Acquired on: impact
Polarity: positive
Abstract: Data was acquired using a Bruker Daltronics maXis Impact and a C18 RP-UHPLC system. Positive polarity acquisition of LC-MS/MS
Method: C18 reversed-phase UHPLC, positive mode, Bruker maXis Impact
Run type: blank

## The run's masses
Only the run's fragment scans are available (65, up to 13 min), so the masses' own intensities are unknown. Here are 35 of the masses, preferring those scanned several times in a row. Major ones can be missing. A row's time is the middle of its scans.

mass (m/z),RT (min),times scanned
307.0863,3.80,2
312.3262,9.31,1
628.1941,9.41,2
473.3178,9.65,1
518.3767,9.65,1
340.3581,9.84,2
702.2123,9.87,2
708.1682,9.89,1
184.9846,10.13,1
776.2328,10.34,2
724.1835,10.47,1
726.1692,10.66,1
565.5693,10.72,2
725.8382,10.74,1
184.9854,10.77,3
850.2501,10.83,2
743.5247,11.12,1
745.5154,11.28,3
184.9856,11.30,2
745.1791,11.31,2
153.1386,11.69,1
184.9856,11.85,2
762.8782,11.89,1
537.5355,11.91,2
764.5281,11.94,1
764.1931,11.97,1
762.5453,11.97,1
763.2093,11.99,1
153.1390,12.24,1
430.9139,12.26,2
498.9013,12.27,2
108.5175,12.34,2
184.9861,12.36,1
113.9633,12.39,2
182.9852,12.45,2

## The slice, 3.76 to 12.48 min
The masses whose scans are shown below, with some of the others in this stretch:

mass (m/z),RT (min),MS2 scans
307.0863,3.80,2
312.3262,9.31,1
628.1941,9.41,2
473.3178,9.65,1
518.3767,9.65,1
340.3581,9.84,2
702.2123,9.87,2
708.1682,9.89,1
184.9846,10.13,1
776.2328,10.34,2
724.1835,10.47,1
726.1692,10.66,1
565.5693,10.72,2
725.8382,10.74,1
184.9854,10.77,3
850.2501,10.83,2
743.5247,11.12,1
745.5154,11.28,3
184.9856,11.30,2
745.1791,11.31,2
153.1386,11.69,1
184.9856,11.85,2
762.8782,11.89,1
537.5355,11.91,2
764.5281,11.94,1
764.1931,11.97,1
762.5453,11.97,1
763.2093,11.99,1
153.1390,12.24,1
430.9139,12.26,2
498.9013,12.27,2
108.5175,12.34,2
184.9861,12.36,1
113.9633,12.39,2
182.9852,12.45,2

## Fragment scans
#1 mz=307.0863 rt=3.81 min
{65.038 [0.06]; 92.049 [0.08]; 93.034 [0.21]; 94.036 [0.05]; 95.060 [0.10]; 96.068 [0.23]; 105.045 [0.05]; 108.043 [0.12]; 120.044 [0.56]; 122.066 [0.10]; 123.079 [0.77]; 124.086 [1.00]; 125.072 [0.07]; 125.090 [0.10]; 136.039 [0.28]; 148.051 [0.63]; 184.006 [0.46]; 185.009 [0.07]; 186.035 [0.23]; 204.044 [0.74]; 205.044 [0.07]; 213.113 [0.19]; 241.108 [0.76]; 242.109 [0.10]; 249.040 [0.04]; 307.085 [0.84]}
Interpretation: [M+H]+ of C13H14N4O3S, probably Cc1cc(C)nc(NS(=O)(=O)c2ccc(NC=O)cc2)n1.
Candidates for C13H14N4O3S [M+H]+, with the chance of each:
Cc1cc(C)nc(NS(=O)(=O)c2ccc(NC=O)cc2)n1: 0.72
other: 0.28
Peaks:
307.085 precursor
241.108 C13H13N4O+ (H2O2S lost)
213.113 C12H13N4+ (CH2O3S lost)
205.044 C10H9N2OS+ (C3H6N2O2 lost)
204.044 C6H10N3O3S+ (C7H5N lost)
184.006 C7H6NO3S+ (piece *S(=O)(=O)c1ccc(NC=O)cc1)
148.051 C7H6N3O+ (C6H9NO2S lost)
136.039 C7H6NO2+ (C6H9N3OS lost)
125.072 C6H9N2O+ (C7H6N2O2S lost)
124.086 C6H10N3+ (piece *Nc1nc(C)cc(C)n1)
120.044 C7H6NO+ (piece *c1ccc(NC=O)cc1)
105.045 C6H5N2+
95.060 C5H7N2+
93.034 C6H5O+
92.049 C6H6N+
65.038 C5H5+

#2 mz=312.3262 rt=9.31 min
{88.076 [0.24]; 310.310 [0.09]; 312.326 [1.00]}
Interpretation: Likely formula C20H41NO ([M+H]+, ion C20H42NO+).
Candidates for C20H41NO [M+H]+, with the chance of each:
4-hexadecylmorpholine, CCCCCCCCCCCCCCCCN1CCOCC1: 0.34
other: 0.66
Peaks:
312.326 precursor
88.076 C4H10NO+

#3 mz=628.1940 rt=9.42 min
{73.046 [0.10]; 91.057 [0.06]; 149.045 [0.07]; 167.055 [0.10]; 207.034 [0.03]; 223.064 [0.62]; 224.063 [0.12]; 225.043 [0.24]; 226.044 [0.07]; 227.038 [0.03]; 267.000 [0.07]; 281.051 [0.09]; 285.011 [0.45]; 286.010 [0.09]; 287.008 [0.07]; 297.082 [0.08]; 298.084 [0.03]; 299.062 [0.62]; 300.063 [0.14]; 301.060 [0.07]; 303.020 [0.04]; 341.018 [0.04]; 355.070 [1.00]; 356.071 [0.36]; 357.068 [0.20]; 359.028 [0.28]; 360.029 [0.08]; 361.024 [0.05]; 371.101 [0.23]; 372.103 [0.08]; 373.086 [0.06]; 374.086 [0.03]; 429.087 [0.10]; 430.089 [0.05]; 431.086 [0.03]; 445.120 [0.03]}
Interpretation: Likely siloxane background ion.

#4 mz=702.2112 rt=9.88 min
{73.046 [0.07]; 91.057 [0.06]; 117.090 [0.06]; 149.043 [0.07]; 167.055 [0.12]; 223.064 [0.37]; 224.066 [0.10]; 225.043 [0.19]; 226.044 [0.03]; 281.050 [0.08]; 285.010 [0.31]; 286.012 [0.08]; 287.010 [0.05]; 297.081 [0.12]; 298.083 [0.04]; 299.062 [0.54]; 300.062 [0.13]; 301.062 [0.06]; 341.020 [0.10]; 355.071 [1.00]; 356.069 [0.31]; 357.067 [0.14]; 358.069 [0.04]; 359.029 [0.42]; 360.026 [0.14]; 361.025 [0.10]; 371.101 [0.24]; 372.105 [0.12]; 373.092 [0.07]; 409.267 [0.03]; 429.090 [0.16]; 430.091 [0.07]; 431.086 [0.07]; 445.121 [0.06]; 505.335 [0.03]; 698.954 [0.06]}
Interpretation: Likely siloxane background ion.

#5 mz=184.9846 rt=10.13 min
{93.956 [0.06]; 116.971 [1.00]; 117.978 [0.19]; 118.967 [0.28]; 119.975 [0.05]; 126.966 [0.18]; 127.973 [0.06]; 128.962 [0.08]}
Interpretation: Likely inorganic or metal-containing ion.

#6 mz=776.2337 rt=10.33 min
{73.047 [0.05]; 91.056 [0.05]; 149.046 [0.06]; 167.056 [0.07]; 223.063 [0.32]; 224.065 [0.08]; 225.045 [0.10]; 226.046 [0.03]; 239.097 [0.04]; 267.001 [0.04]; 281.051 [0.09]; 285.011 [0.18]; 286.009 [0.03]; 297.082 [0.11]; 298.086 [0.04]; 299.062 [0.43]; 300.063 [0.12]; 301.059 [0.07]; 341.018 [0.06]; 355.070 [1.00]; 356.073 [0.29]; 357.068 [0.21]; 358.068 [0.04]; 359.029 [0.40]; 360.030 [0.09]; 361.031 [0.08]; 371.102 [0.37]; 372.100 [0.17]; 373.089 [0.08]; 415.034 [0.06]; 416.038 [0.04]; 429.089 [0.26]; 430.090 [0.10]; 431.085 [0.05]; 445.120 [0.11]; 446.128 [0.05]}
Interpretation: Likely siloxane background ion.

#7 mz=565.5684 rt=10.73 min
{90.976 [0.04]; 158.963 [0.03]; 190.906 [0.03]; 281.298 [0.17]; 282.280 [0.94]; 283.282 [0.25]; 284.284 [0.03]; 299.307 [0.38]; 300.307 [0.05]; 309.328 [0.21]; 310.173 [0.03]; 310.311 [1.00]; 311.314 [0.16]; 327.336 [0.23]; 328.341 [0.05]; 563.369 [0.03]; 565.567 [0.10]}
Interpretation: [M+H]+ of C36H72N2O2; probably N-[2-(hexadecanoylamino)ethyl]octadecanamide, CCCCCCCCCCCCCCCCCC(=O)NCCNC(=O)CCCCCCCCCCCCCCC or a near isomer.
Peaks:
565.567 precursor
327.336 C20H43N2O+
310.311 C20H40NO+
309.328 C20H41N2+
299.307 C18H39N2O+
282.280 C18H36NO+

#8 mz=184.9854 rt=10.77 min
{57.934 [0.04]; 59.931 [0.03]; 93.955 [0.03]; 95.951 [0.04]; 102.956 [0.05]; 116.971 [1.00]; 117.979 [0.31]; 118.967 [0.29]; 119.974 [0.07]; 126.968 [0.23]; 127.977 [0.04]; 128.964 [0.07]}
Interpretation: Likely inorganic or metal-containing ion.

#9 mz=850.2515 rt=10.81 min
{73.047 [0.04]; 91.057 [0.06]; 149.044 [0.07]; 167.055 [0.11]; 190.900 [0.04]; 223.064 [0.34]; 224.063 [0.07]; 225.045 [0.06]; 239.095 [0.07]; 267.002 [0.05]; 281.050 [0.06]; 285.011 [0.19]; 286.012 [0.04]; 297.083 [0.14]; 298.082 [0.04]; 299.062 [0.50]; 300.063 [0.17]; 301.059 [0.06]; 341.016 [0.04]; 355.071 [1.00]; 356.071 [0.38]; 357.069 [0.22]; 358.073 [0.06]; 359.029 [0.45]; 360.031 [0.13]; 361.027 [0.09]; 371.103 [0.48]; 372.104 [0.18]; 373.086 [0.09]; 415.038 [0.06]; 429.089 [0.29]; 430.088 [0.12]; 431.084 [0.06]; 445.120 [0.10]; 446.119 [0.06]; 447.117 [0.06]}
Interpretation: Likely siloxane background ion.

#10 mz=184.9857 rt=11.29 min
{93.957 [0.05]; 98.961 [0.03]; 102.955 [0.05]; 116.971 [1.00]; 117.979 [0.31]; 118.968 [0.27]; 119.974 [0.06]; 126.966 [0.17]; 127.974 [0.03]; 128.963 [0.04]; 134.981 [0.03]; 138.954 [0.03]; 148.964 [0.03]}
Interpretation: Likely inorganic or metal-containing ion.

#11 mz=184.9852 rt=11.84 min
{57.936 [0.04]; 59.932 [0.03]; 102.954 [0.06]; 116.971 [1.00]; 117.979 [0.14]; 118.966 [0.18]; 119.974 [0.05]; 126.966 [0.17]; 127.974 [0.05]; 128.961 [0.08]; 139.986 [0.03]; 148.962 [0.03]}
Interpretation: Likely inorganic or metal-containing ion.

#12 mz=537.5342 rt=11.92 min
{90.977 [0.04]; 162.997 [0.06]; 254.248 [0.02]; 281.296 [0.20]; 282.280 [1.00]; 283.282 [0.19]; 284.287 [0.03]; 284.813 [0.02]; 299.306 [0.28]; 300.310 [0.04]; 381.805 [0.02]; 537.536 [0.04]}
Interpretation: Tentatively N-[2-(hexadecanoylamino)ethyl]hexadecanamide, CCCCCCCCCCCCCCCC(=O)NCCNC(=O)CCCCCCCCCCCCCCC or a related isomer (C34H68N2O2, [M+H]+). Class: Fatty Acyls.
Peaks:
537.536 precursor
299.306 C18H39N2O+
282.280 C18H36NO+
281.296 C18H37N2+

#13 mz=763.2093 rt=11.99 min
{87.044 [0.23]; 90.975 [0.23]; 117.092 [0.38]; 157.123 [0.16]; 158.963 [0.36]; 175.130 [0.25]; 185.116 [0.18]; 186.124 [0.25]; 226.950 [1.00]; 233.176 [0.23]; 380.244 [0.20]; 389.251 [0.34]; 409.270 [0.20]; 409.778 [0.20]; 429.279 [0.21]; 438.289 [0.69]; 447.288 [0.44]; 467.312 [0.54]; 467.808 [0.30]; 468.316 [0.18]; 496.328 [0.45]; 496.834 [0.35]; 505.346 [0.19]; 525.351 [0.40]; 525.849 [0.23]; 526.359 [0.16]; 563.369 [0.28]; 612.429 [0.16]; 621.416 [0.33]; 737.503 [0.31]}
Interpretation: No confident match or formula.

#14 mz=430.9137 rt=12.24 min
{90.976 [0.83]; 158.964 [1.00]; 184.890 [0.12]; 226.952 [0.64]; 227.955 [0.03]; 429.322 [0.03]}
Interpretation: Likely salt cluster ion.

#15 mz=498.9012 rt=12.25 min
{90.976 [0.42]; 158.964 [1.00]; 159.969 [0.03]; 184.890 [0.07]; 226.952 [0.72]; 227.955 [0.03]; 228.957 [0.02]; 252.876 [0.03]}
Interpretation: Likely salt cluster ion.

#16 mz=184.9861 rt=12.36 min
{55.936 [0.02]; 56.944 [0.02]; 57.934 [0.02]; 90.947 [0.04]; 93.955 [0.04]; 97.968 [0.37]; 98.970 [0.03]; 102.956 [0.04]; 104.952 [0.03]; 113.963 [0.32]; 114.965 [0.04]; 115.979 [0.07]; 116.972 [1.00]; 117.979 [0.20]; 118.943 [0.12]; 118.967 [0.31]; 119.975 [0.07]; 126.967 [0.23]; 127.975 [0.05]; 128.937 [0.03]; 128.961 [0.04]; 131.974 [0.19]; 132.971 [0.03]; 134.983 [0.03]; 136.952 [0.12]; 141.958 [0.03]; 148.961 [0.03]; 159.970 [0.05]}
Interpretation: Likely inorganic or metal-containing ion.

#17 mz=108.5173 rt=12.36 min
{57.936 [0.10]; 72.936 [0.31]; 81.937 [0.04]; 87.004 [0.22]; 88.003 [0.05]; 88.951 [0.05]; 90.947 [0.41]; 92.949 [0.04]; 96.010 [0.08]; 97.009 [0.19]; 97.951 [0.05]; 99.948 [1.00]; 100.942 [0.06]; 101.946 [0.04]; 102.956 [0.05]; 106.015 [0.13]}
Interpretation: Likely inorganic or metal-containing ion. This scan alone may not settle the call.

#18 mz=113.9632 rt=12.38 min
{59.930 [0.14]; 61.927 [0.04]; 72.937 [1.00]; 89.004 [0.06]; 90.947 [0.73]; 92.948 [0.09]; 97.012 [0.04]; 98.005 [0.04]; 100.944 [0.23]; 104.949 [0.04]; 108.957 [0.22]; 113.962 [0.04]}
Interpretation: Likely inorganic or metal-containing ion.

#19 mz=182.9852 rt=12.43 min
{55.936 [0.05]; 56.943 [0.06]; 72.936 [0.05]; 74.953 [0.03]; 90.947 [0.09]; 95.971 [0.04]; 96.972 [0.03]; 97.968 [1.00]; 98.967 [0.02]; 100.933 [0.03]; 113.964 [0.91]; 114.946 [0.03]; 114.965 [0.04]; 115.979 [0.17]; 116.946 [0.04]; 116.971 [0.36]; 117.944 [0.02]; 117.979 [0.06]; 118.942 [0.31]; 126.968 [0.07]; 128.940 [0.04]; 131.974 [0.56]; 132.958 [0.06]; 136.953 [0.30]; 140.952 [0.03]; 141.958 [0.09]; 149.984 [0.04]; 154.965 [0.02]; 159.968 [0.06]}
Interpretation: Likely inorganic or metal-containing ion.

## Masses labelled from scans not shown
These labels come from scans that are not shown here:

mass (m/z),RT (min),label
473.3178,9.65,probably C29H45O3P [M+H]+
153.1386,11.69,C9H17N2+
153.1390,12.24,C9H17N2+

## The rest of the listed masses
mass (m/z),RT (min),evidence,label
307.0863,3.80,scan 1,"likely Cc1cc(C)nc(NS(=O)(=O)c2ccc(NC=O)cc2)n1, C13H14N4O3S [M+H]+"
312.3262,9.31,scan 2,probably C20H41NO [M+H]+
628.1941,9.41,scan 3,probably a siloxane background ion
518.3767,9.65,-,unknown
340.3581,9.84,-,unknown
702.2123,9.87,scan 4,probably a siloxane background ion
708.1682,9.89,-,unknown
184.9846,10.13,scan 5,probably an inorganic or metal-containing ion
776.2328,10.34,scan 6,probably a siloxane background ion
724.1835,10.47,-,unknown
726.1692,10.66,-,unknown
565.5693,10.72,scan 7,"likely N-[2-(hexadecanoylamino)ethyl]octadecanamide or an isomer, C36H72N2O2 [M+H]+, usually a lab contaminant"
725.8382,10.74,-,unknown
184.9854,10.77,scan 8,probably an inorganic or metal-containing ion
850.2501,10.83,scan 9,probably a siloxane background ion
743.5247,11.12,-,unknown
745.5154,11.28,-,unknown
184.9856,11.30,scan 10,probably an inorganic or metal-containing ion
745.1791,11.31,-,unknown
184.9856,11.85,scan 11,probably an inorganic or metal-containing ion
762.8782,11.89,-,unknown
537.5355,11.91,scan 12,"tentatively N-[2-(hexadecanoylamino)ethyl]hexadecanamide or an isomer, C34H68N2O2 [M+H]+, usually a lab contaminant"
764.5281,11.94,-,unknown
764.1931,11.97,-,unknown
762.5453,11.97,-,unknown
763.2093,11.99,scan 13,unknown
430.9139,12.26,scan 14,probably a salt cluster ion
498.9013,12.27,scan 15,probably a salt cluster ion
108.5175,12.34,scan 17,probably an inorganic or metal-containing ion
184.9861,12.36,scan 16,probably an inorganic or metal-containing ion
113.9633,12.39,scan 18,probably an inorganic or metal-containing ion
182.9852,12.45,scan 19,probably an inorganic or metal-containing ion